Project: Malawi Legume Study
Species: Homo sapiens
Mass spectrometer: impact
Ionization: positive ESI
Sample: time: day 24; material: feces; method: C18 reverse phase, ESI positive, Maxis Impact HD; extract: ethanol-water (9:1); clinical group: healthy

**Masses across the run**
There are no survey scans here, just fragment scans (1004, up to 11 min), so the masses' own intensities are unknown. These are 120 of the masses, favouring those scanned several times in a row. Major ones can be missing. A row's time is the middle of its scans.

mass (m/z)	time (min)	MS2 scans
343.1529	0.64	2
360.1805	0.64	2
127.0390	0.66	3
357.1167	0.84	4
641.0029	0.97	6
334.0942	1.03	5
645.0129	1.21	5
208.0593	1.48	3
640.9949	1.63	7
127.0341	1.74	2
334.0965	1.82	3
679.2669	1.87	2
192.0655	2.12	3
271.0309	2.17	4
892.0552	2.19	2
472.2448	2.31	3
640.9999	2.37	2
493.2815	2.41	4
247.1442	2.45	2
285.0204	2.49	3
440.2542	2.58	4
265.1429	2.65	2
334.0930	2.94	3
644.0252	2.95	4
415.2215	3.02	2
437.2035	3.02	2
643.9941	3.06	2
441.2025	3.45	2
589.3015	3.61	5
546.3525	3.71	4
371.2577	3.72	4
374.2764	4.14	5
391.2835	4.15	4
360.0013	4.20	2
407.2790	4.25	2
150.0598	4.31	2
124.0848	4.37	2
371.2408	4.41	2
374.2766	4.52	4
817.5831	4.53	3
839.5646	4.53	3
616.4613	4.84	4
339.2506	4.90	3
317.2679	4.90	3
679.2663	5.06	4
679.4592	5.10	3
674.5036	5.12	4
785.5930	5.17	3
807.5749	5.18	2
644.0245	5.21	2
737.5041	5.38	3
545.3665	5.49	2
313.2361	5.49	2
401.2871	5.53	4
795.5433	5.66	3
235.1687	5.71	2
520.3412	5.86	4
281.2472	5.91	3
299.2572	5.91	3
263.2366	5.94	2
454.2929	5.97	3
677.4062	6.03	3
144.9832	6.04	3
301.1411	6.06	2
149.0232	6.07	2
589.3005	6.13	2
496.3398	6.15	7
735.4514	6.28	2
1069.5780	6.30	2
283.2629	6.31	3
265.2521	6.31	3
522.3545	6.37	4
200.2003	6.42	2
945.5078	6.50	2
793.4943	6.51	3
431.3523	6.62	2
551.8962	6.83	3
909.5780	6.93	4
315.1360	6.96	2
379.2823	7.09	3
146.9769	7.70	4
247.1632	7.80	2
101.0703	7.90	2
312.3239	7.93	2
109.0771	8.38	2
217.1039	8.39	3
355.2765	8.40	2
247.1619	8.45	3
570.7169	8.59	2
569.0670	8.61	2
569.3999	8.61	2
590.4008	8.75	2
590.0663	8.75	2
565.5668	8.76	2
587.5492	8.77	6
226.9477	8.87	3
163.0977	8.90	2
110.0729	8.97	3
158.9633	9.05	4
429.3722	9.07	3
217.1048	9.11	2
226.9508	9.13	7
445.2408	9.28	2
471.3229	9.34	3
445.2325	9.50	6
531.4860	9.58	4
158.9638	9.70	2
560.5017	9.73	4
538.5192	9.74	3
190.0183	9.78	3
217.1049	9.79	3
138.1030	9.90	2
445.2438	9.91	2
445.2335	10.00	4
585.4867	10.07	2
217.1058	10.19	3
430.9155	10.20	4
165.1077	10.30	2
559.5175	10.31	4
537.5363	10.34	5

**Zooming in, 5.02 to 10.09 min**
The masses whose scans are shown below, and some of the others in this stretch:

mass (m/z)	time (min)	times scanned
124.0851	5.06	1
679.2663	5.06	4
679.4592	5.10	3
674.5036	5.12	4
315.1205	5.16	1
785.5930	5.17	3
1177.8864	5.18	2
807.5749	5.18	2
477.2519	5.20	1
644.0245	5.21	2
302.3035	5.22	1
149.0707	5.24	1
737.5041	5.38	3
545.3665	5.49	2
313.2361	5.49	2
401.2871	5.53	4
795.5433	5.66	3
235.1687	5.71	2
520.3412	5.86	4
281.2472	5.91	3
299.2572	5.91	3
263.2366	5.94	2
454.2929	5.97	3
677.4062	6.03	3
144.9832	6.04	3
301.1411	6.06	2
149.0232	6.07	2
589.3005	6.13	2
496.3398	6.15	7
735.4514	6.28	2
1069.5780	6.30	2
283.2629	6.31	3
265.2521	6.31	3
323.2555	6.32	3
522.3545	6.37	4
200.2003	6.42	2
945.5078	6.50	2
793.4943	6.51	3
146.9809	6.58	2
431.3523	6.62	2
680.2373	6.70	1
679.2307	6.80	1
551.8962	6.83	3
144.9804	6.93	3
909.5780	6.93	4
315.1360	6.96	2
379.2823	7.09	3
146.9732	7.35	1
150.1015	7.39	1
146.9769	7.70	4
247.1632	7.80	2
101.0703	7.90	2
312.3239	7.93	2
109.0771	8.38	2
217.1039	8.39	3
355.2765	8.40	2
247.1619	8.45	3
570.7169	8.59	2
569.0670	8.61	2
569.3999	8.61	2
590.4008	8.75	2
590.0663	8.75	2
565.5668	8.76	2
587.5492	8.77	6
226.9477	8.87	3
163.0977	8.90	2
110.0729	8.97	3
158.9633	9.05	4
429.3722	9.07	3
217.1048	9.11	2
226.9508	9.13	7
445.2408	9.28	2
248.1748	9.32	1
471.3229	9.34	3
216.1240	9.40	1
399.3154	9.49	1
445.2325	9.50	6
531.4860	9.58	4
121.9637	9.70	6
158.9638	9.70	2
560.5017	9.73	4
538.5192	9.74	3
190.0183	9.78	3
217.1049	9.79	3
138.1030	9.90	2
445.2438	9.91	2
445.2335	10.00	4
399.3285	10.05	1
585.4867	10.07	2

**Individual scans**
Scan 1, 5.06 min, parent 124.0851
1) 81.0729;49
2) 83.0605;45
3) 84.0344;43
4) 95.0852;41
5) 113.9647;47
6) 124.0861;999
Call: The ion is C4H11N3Na+. This scan alone may not settle the call.

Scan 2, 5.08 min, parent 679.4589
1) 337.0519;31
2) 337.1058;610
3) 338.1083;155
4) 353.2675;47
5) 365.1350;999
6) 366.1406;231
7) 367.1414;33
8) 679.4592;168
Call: Best ion formula, uncertain: C33H68NaO12+. This ion alone may not settle the call.

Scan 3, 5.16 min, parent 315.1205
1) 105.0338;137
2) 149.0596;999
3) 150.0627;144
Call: Best ion formula, uncertain: C18H19O5+. This scan alone may not settle the call.
Possible structures for C18H18O5 [M+H]+ (probability):
  Diethylene glycol dibenzoate, O=C(OCCOCCOC(=O)c1ccccc1)c1ccccc1: 0.28
  something else: 0.72
Assigned peaks:
  m/z 149.0596 C9H9O2+
  m/z 105.0338 C7H5O+

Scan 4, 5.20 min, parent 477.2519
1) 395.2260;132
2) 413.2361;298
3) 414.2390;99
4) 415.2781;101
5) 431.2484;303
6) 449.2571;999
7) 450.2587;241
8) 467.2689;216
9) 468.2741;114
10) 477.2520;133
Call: Neutral losses: CO to 449.2571, CH2O2 to 431.2484, CH2O2 + H2O to 413.2361.

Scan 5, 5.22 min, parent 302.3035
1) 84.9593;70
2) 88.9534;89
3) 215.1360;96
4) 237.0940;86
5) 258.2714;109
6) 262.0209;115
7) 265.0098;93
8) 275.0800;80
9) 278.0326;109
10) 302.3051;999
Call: Best ion formula, uncertain: C18H40NO2+. This scan alone may not settle the call.

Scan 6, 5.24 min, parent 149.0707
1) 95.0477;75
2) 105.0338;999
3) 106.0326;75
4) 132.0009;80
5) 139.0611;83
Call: Best ion formula, uncertain: C8H9N2O+. This scan alone may not settle the call.
Assigned peaks:
  m/z 105.0338 C7H5O+ (loss of CH4N2)

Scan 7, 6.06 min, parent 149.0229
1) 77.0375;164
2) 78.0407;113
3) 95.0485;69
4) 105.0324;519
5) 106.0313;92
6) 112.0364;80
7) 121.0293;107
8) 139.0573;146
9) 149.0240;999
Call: The ion is C8H5O3+. This scan alone may not settle the call.
Assigned peaks:
  m/z 149.0240 precursor
  m/z 121.0293 C7H5O2+ (loss of CO)
  m/z 105.0324 C7H5O+ (loss of CO2)
  m/z 77.0375 C6H5+ (loss of C2O3)

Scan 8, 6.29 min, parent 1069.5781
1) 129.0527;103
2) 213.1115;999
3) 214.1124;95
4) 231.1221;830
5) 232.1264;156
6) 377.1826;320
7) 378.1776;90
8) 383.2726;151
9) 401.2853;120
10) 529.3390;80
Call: Likely formula C51H88O23 ([M+H]+, ion C51H89O23+). Likely class: Organooxygen compounds.
Assigned peaks:
  m/z 401.2853 C29H37O+
  m/z 383.2726 C29H35+
  m/z 377.1826 C17H29O9+
  m/z 231.1221 C11H19O5+
  m/z 213.1115 C11H17O4+

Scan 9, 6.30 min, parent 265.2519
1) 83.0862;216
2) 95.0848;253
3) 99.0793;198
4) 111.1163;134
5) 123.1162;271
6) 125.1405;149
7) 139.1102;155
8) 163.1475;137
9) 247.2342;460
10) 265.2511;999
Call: Best ion formula, uncertain: C18H33O+.

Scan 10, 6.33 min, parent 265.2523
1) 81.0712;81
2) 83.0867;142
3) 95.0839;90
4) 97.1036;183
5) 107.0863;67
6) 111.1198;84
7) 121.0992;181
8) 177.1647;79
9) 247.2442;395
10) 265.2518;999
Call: The ion is C18H33O+.

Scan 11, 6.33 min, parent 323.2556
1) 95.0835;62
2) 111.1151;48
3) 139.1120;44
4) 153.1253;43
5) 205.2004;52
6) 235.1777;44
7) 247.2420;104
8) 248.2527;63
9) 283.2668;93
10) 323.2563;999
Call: Best ion formula, uncertain: C20H35O3+. This scan alone may not settle the call.

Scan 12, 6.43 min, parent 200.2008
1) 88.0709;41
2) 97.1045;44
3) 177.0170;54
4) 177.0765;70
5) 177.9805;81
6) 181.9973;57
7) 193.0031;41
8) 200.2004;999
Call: Best ion formula, uncertain: C12H26NO+.

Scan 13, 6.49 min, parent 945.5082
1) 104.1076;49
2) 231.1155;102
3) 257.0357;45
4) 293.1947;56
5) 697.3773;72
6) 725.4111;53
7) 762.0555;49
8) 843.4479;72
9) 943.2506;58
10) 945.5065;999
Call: Best ion formula, uncertain: C45H78NaO19+. This ion alone may not settle the call.

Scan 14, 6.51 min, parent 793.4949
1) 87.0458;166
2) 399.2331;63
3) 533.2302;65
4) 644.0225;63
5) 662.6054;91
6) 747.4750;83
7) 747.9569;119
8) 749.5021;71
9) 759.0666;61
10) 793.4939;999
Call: Best ion formula, uncertain: C42H75NaO10P+. This ion alone may not settle the call.

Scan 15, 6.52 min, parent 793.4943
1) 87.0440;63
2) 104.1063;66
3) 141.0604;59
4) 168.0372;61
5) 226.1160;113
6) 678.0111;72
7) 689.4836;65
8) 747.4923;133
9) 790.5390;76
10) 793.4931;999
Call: Best ion formula, uncertain: C42H75NaO10P+. This ion alone may not settle the call.

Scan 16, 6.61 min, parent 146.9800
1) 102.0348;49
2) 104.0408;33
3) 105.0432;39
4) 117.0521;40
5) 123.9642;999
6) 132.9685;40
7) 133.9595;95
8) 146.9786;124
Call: Reads as inorganic or metal-containing ion.

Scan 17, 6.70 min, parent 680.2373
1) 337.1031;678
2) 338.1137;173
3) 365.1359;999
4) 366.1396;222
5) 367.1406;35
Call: Tentative formulas, best first: C28H42NO18+ 0.22; C35H38NO13+ 0.11.

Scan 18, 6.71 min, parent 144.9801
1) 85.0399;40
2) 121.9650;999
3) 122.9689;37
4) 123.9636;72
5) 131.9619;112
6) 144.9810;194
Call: Reads as inorganic or metal-containing ion.

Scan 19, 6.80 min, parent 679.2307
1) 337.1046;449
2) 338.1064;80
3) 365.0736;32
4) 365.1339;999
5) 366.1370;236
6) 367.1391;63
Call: Tentative formulas, best first: C26H39N4O17+ 0.17.

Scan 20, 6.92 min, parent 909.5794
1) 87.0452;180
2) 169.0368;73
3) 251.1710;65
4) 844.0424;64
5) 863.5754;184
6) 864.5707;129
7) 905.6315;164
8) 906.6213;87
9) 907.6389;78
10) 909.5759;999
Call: Neutral losses: CH2O2 to 863.5754. Fragments with one fitting formula: 87.0452 C4H7O2+.

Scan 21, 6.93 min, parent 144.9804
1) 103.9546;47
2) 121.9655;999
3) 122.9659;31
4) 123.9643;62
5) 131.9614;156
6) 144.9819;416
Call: Reads as inorganic or metal-containing ion.

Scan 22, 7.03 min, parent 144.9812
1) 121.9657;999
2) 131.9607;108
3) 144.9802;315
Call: Reads as inorganic or metal-containing ion.

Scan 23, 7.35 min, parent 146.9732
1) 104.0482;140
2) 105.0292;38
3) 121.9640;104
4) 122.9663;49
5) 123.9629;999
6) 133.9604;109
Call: Reads as inorganic or metal-containing ion.

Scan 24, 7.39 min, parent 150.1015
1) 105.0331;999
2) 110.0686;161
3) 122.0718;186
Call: Best ion formula, uncertain: C8H12N3+. This scan alone may not settle the call.

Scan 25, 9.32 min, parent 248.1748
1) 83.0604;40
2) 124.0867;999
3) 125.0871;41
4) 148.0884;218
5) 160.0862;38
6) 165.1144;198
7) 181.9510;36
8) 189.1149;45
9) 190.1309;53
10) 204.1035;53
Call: Tentative formulas, best first: C14H22N3O+ 0.55. Top candidate: [M+H]+ of C14H21N3O.

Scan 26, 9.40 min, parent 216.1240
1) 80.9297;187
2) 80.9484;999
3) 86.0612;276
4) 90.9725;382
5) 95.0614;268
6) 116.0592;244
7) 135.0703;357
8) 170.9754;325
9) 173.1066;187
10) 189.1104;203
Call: Fragments with one fitting formula: 95.0614 C5H7N2+, 86.0612 C4H8NO+.

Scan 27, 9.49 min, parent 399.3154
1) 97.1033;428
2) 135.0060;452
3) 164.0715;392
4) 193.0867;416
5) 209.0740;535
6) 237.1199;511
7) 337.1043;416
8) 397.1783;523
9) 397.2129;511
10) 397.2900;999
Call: Unassigned.

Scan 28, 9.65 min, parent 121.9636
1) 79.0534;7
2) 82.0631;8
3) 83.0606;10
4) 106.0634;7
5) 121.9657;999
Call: Reads as inorganic or metal-containing ion. This scan alone may not settle the call.

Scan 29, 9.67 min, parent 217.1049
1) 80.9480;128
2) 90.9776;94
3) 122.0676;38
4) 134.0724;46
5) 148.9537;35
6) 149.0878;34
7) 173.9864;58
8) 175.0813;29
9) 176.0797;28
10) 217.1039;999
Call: Reads as inorganic or metal-containing ion. This scan alone may not settle the call.

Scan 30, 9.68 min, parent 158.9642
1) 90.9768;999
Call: Reads as salt cluster ion.

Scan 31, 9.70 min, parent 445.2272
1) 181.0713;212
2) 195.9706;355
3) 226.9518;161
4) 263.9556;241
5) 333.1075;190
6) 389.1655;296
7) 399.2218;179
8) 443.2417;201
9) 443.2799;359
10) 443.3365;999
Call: Neutral losses: CH2O2 to 399.2218, C4H8 to 389.1655.

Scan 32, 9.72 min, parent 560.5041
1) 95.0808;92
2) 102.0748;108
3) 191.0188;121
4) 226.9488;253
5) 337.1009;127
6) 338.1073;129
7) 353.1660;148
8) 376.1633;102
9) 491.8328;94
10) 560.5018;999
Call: Best ion formula, uncertain: C36H66NO3+. This scan alone may not settle the call.

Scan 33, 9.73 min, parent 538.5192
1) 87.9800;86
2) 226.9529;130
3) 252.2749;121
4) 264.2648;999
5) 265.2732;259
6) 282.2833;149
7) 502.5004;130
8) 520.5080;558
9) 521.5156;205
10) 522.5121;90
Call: The ion is C34H68NO3+. This scan alone may not settle the call. Much of the strong signal is not assigned to this ion.

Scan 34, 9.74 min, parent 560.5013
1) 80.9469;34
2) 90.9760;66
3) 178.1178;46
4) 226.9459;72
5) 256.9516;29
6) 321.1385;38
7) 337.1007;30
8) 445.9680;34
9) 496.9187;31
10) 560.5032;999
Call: Best ion formula, uncertain: C36H66NO3+. This scan alone may not settle the call.

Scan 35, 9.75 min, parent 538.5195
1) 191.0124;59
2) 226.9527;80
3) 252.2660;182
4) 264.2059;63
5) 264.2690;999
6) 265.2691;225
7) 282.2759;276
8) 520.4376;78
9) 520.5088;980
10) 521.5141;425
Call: Probably Cer 34:1;O2, C34H67NO3, as [M+H]+. This scan alone may not settle the call.
Assigned peaks:
  m/z 520.5088 C34H66NO2+ (loss of H2O)
  m/z 264.2690 C18H34N+

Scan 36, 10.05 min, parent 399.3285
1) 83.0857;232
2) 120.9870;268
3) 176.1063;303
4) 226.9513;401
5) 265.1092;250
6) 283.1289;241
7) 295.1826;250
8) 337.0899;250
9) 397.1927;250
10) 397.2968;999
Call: Fragments with one fitting formula: 83.0857 C6H11+.

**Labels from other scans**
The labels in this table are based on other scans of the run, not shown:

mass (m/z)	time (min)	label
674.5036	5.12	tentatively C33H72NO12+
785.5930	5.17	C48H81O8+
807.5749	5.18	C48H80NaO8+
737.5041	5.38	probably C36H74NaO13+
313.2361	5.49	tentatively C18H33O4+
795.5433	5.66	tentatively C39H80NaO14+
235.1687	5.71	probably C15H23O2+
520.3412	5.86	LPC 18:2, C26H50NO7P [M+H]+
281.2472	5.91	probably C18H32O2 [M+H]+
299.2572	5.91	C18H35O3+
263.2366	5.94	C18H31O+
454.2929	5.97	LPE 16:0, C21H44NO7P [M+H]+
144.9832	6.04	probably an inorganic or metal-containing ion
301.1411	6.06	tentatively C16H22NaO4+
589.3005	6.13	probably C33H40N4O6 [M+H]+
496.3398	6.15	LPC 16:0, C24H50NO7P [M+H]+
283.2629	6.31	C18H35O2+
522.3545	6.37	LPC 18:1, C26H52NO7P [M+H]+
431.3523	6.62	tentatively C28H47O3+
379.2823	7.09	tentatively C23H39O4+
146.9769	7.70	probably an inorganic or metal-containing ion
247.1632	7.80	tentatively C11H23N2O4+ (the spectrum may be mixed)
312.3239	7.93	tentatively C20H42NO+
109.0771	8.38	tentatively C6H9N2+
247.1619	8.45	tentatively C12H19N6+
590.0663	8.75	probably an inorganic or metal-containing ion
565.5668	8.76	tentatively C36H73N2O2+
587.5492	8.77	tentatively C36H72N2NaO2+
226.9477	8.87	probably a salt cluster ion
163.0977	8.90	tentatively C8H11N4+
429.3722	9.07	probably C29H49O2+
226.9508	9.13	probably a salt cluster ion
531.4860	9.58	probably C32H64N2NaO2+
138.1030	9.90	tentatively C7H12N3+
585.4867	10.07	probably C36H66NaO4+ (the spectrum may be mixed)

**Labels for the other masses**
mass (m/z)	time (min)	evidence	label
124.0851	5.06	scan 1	probably C4H11N3Na+
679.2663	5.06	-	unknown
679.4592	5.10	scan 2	tentatively C33H68NaO12+
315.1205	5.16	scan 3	tentatively C18H19O5+
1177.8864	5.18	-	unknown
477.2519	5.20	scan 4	unknown
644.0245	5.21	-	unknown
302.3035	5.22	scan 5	tentatively C18H40NO2+
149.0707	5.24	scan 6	tentatively C8H9N2O+
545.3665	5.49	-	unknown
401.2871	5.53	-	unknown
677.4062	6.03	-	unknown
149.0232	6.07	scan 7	probably C8H5O3+
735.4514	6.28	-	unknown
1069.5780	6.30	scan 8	probably C51H88O23 [M+H]+
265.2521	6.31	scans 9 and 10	tentatively C18H33O+
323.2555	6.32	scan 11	tentatively C20H35O3+
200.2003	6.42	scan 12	tentatively C12H26NO+
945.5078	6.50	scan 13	tentatively C45H78NaO19+
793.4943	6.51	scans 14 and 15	tentatively C42H75NaO10P+
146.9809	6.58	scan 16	probably an inorganic or metal-containing ion
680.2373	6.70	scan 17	unknown
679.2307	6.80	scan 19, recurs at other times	unknown (perhaps background, or a peak's tail)
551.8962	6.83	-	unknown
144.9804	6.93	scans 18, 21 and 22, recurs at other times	probably an inorganic or metal-containing ion (perhaps background, or a peak's tail)
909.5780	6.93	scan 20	unknown
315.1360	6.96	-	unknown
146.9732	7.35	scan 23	probably an inorganic or metal-containing ion
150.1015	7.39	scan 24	tentatively C8H12N3+
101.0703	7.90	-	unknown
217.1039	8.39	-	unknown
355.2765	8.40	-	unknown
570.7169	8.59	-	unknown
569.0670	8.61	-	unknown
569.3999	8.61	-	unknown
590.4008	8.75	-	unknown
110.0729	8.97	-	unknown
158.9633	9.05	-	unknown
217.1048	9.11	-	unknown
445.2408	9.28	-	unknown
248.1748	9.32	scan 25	unknown
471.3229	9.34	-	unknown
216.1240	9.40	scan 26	unknown
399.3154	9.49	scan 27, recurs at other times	unknown (perhaps background, or a peak's tail)
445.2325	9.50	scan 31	unknown
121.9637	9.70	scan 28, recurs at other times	probably an inorganic or metal-containing ion (perhaps background, or a peak's tail)
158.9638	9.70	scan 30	probably a salt cluster ion
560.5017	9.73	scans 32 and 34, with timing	tentatively C36H66NO3+, though it may just be [M+Na]+ of the molecule that gives 538.5192 (likely Cer 34:1;O2)
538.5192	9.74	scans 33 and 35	likely Cer 34:1;O2, C34H67NO3 [M+H]+
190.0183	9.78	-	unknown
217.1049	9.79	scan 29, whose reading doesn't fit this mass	unknown
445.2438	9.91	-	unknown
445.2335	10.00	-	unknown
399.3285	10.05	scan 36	unknown